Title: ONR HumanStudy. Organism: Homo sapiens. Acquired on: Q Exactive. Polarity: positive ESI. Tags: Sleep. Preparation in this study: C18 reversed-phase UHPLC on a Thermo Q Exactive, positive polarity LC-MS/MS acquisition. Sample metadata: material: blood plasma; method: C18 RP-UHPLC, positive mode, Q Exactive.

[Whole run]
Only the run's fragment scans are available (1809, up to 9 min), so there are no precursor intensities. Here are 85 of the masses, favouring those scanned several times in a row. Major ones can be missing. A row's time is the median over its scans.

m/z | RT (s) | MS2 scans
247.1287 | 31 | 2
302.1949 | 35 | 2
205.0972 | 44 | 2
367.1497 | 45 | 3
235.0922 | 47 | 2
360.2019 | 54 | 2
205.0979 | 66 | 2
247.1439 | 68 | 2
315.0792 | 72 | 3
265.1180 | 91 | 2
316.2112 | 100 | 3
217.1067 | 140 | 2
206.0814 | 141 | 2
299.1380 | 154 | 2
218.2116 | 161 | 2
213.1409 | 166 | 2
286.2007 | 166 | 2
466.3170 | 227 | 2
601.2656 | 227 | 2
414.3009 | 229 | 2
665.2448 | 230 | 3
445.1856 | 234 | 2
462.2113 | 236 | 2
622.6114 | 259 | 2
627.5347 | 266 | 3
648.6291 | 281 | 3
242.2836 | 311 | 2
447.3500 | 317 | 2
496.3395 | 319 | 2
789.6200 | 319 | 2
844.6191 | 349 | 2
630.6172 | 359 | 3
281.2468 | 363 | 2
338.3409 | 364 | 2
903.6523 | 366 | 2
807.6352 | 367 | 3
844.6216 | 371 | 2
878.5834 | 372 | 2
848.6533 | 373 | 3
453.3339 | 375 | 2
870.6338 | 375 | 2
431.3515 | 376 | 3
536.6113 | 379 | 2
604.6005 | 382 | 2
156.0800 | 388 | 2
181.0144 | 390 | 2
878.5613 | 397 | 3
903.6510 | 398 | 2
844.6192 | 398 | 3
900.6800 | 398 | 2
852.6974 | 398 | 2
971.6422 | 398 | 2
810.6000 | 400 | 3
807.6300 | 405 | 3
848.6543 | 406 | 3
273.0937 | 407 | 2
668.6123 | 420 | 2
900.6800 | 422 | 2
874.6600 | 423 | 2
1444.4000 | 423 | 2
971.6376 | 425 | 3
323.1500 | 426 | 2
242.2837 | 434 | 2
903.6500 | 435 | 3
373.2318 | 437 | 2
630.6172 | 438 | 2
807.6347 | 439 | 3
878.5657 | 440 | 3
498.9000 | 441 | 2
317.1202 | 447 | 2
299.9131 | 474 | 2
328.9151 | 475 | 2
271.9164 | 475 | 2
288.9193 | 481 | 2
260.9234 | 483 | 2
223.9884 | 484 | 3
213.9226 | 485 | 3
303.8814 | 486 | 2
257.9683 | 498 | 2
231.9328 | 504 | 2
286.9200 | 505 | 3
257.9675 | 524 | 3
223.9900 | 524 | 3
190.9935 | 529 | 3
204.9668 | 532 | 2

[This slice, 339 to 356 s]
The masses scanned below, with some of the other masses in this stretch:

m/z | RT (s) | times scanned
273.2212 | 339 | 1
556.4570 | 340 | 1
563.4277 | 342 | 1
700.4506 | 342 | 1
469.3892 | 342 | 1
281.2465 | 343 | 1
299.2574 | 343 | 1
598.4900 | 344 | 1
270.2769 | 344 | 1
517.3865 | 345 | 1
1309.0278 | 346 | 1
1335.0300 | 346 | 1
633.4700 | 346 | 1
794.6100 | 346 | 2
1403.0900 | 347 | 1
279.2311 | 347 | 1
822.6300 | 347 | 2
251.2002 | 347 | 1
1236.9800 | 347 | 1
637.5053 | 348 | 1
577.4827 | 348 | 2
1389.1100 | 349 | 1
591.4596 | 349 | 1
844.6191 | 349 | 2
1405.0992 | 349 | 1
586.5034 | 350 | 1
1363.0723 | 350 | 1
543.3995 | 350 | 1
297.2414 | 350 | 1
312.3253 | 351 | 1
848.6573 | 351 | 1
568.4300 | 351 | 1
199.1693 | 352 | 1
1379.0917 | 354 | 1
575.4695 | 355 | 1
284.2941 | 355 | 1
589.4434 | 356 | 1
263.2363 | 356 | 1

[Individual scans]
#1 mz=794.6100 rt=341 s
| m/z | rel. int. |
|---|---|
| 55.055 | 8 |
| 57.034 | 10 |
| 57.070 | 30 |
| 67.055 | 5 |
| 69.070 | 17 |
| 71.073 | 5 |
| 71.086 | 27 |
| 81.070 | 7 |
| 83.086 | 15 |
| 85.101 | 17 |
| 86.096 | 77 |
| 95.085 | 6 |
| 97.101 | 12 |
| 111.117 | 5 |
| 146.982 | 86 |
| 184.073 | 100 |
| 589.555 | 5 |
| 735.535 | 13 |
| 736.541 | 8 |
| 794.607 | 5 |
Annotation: Ion C46H85NO7P+, likely [M+H]+ of C46H84NO7P; structure open. Confidence 0.85. Likely class: Glycerophospholipids. This scan alone may not settle the call.
Peak assignments:
m/z 55.055 C4H7+
m/z 57.034 C3H5O+
m/z 57.070 C4H9+
m/z 67.055 C5H7+
m/z 69.070 C5H9+
m/z 71.086 C5H11+
m/z 81.070 C6H9+
m/z 83.086 C6H11+
m/z 85.101 C6H13+
m/z 86.096 C5H12N+
m/z 95.085 C7H11+
m/z 97.101 C7H13+
m/z 111.117 C8H15+
m/z 184.073 C5H15NO4P+
m/z 589.555 C39H73O3+
m/z 735.535 C43H76O7P+ loss of C3H9N
m/z 794.607 C46H85NO7P+ precursor

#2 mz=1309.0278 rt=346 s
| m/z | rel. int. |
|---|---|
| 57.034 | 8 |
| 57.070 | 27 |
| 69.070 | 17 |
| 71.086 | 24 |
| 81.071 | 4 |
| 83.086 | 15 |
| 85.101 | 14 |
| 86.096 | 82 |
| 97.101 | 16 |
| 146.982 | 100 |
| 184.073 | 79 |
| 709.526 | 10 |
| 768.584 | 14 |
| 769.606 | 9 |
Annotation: Fragments with one fitting formula: 97.101 C7H13+, 86.096 C5H12N+, 85.101 C6H13+, 83.086 C6H11+, 71.086 C5H11+, 69.070 C5H9+, 57.070 C4H9+, 57.034 C3H5O+.

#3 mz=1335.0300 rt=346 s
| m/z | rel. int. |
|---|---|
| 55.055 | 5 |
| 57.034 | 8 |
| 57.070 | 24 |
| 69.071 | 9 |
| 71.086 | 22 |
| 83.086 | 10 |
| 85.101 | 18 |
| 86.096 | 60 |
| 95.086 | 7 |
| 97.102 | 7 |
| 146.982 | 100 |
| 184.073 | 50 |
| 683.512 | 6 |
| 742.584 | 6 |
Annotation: Fragments with one fitting formula: 97.102 C7H13+, 95.086 C7H11+, 86.096 C5H12N+, 85.101 C6H13+, 83.086 C6H11+, 71.086 C5H11+, 69.071 C5H9+, 57.070 C4H9+, 57.034 C3H5O+, 55.055 C4H7+.

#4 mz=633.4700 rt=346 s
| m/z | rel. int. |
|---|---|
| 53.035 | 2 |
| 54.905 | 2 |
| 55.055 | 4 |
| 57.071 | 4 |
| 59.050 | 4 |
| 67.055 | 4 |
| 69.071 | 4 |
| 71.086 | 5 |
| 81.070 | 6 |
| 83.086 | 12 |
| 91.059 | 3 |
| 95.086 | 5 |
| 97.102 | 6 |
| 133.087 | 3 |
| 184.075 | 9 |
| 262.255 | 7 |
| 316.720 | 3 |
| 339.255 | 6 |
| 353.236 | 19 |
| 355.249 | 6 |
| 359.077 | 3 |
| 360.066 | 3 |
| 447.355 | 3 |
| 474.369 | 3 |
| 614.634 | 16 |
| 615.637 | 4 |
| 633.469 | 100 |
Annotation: Fragments with one fitting formula: 133.087 C6H13O3+, 97.102 C7H13+, 95.086 C7H11+, 83.086 C6H11+, 81.070 C6H9+, 71.086 C5H11+, 69.071 C5H9+, 67.055 C5H7+, 59.050 C3H7O+, 57.071 C4H9+, 55.055 C4H7+. Often a marker: 133.087 (polyethylene glycol unit); isomers are possible.

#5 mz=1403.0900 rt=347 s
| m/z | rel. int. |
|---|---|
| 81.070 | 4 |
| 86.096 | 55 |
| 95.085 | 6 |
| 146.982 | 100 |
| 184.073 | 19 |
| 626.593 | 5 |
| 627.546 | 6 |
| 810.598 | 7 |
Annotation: Fragments with one fitting formula: 95.085 C7H11+, 86.096 C5H12N+.

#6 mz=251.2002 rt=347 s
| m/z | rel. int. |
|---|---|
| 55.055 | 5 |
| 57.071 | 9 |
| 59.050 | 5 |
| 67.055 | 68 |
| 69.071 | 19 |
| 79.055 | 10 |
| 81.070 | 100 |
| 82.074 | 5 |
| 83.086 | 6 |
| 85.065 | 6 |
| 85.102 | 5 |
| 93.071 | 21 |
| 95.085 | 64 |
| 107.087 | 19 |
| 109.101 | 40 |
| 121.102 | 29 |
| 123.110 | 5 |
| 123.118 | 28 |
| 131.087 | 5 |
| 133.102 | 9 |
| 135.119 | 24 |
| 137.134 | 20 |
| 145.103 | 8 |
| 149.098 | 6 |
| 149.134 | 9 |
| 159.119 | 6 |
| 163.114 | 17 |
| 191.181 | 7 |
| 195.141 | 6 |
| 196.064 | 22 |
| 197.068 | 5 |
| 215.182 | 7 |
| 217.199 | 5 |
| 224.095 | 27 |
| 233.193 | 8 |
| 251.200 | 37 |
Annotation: The ion is C16H27O2+. This scan alone may not settle the call. Confidence 0.90.
Peak assignments:
m/z 55.055 C4H7+
m/z 57.071 C4H9+
m/z 59.050 C3H7O+
m/z 67.055 C5H7+
m/z 69.071 C5H9+
m/z 79.055 C6H7+
m/z 81.070 C6H9+
m/z 83.086 C6H11+
m/z 85.065 C5H9O+
m/z 85.102 C6H13+
m/z 93.071 C7H9+
m/z 95.085 C7H11+
m/z 109.101 C8H13+
m/z 251.200 C16H27O2+ precursor

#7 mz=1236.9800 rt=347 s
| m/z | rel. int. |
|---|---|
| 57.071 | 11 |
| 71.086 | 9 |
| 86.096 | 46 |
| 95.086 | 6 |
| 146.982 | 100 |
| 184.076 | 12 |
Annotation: Fragments with one fitting formula: 95.086 C7H11+, 86.096 C5H12N+, 71.086 C5H11+, 57.071 C4H9+.

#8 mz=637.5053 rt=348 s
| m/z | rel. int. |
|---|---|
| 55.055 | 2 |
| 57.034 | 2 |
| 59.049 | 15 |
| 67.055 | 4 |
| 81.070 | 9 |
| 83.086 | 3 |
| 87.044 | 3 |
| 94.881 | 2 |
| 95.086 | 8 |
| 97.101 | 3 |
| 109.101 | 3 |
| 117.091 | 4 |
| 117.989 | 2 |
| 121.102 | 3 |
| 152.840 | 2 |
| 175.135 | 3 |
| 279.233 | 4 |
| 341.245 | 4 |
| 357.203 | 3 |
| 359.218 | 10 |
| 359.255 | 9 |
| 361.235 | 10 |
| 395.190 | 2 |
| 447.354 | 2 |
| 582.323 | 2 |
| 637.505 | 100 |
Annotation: Fragments with one fitting formula: 121.102 C9H13+, 117.091 C6H13O2+, 109.101 C8H13+, 97.101 C7H13+, 95.086 C7H11+, 87.044 C4H7O2+, 83.086 C6H11+, 81.070 C6H9+, 67.055 C5H7+, 59.049 C3H7O+, 57.034 C3H5O+, 55.055 C4H7+.

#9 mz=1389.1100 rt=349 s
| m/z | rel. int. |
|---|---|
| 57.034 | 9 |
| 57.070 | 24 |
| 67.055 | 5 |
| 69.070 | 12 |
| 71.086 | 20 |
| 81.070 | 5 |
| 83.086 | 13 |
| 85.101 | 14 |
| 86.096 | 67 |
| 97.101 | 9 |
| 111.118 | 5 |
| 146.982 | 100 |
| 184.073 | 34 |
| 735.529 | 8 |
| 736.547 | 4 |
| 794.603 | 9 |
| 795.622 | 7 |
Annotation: Fragments with one fitting formula: 111.118 C8H15+, 97.101 C7H13+, 86.096 C5H12N+, 85.101 C6H13+, 83.086 C6H11+, 71.086 C5H11+, 69.070 C5H9+, 57.070 C4H9+, 57.034 C3H5O+.

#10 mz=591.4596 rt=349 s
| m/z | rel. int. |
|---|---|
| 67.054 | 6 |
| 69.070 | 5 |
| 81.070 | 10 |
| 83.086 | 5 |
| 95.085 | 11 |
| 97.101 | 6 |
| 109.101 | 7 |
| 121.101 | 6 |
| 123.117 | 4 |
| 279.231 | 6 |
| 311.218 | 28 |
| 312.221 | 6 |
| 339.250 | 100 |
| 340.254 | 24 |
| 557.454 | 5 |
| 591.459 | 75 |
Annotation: Tentative composition C36H63O6+. This scan alone may not settle the call.

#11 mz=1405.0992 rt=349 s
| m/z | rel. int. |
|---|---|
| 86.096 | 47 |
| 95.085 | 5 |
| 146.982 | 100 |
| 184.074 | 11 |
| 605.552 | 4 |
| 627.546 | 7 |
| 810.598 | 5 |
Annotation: Fragments with one fitting formula: 95.085 C7H11+, 86.096 C5H12N+.

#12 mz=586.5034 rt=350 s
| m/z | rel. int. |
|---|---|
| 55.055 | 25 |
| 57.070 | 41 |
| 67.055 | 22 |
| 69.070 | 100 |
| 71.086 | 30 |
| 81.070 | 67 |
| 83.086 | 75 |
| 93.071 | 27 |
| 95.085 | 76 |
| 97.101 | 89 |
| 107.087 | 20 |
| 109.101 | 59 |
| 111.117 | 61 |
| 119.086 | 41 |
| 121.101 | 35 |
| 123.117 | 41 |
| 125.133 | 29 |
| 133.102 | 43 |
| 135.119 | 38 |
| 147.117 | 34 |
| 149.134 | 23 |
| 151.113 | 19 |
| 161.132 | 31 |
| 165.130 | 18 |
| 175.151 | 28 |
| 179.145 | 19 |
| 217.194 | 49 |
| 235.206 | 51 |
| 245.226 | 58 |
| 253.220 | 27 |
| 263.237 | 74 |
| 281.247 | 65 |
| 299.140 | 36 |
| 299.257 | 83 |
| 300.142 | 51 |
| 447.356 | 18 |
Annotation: Tentative composition C34H68NO6+. Confidence 0.68.
Peak assignments:
m/z 55.055 C4H7+
m/z 57.070 C4H9+
m/z 67.055 C5H7+
m/z 69.070 C5H9+
m/z 71.086 C5H11+
m/z 81.070 C6H9+
m/z 83.086 C6H11+
m/z 93.071 C7H9+
m/z 95.085 C7H11+
m/z 97.101 C7H13+
m/z 109.101 C8H13+
m/z 111.117 C8H15+
m/z 119.086 C9H11+
m/z 121.101 C9H13+
m/z 123.117 C9H15+
m/z 125.133 C9H17+
m/z 133.102 C10H13+
m/z 147.117 C11H15+
m/z 161.132 C12H17+
m/z 217.194 C16H25+
m/z 235.206 C16H27O+
m/z 245.226 C18H29+
m/z 263.237 C18H31O+
m/z 281.247 C18H33O2+
m/z 299.257 C18H35O3+

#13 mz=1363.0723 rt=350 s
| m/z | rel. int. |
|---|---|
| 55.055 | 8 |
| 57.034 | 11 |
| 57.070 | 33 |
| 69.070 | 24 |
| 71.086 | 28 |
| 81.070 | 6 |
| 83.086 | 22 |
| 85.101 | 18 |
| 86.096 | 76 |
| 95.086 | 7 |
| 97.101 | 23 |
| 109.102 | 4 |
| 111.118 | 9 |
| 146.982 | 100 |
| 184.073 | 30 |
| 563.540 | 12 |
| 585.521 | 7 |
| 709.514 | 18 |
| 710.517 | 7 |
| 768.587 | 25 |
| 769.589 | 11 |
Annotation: Fragments with one fitting formula: 97.101 C7H13+, 95.086 C7H11+, 86.096 C5H12N+, 85.101 C6H13+, 83.086 C6H11+, 81.070 C6H9+, 71.086 C5H11+, 69.070 C5H9+, 57.070 C4H9+, 57.034 C3H5O+, 55.055 C4H7+.

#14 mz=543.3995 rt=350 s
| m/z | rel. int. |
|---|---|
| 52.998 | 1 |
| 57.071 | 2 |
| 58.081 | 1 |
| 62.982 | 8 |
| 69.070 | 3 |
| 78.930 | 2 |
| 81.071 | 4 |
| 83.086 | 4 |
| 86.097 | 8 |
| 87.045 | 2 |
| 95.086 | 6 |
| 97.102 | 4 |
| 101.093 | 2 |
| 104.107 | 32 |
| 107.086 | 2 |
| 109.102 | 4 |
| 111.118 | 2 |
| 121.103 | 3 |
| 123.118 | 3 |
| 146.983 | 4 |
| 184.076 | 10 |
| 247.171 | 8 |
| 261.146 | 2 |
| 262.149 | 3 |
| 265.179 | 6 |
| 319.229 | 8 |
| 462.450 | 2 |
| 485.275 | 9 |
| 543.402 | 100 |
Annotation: Fragments with one fitting formula: 109.102 C8H13+, 107.086 C8H11+, 104.107 C5H14NO+, 97.102 C7H13+, 95.086 C7H11+, 87.045 C4H7O2+, 86.097 C5H12N+, 83.086 C6H11+, 81.071 C6H9+, 69.070 C5H9+, 57.071 C4H9+. Often a marker: 104.107 (choline); isomers are possible.

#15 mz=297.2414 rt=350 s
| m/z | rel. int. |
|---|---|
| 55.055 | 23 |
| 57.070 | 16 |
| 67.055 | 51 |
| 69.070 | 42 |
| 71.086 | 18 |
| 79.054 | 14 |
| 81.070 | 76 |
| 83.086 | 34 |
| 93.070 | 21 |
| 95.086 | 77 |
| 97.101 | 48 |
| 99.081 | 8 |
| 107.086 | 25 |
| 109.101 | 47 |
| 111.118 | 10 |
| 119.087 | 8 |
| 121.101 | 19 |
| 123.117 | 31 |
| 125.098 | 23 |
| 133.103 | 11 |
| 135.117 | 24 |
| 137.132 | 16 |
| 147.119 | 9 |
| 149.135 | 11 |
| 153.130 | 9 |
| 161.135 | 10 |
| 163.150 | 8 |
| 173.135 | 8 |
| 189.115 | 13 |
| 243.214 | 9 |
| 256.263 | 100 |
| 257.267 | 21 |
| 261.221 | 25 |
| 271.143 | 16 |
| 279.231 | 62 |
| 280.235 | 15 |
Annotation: The ion is C18H33O3+. Confidence 1.00.
Peak assignments:
m/z 55.055 C4H7+
m/z 57.070 C4H9+
m/z 67.055 C5H7+
m/z 69.070 C5H9+
m/z 71.086 C5H11+
m/z 79.054 C6H7+
m/z 81.070 C6H9+
m/z 83.086 C6H11+
m/z 93.070 C7H9+
m/z 95.086 C7H11+
m/z 97.101 C7H13+
m/z 99.081 C6H11O+
m/z 107.086 C8H11+
m/z 109.101 C8H13+
m/z 121.101 C9H13+
m/z 123.117 C9H15+
m/z 135.117 C10H15+
m/z 137.132 C10H17+
m/z 261.221 C18H29O+ loss of 2 H2O
m/z 279.231 C18H31O2+ loss of H2O

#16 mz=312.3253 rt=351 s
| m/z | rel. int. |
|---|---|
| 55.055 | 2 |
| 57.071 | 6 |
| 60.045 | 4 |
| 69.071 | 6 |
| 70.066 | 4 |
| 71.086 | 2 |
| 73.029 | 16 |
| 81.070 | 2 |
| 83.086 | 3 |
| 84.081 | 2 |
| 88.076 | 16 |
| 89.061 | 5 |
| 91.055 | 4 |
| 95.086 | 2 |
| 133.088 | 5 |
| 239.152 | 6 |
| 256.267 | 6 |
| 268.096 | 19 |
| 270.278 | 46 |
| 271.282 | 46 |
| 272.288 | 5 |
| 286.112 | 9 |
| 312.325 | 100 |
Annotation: Tentative composition C20H42NO+.

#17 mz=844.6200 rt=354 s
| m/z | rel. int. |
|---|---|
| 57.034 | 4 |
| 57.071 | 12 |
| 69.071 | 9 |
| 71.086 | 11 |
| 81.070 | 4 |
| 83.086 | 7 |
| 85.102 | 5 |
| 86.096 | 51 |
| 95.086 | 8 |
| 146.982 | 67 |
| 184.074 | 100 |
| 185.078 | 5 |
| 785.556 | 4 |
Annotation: The ion is C48H88NNaO7P+. This ion alone may not settle the call. Confidence 0.94.
Peak assignments:
m/z 57.034 C3H5O+
m/z 57.071 C4H9+
m/z 69.071 C5H9+
m/z 71.086 C5H11+
m/z 81.070 C6H9+
m/z 83.086 C6H11+
m/z 85.102 C6H13+
m/z 86.096 C5H12N+
m/z 95.086 C7H11+
m/z 146.982 C2H5NaO4P+

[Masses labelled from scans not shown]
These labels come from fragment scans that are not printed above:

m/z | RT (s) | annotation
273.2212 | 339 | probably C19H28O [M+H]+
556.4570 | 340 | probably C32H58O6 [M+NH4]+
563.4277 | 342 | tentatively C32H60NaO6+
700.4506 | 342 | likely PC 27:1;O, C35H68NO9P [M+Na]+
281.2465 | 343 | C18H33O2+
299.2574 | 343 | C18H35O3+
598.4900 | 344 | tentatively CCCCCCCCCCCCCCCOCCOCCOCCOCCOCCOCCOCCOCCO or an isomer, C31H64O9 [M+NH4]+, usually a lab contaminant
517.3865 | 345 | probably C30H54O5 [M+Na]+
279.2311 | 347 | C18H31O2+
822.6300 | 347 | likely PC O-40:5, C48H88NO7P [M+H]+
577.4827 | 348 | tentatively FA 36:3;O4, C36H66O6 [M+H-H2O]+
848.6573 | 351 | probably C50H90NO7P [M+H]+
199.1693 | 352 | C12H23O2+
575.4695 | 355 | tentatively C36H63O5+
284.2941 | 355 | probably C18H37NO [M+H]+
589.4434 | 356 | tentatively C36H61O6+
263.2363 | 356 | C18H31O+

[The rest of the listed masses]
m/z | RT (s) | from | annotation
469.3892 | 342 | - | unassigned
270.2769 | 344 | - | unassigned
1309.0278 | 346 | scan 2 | unassigned
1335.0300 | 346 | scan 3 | unassigned
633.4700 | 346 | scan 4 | unassigned
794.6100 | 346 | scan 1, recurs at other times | probably C46H84NO7P [M+H]+ (perhaps background, or a peak's tail)
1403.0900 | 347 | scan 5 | unassigned
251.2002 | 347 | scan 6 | probably C16H27O2+
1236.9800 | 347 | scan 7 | unassigned
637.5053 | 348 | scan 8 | unassigned
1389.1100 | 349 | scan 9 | unassigned
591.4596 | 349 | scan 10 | tentatively C36H63O6+
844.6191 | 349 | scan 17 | probably C48H88NNaO7P+
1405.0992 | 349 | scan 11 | unassigned
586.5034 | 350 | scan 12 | tentatively C34H68NO6+
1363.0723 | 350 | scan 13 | unassigned
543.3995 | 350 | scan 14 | unassigned
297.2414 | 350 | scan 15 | C18H33O3+
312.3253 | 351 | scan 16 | tentatively C20H42NO+
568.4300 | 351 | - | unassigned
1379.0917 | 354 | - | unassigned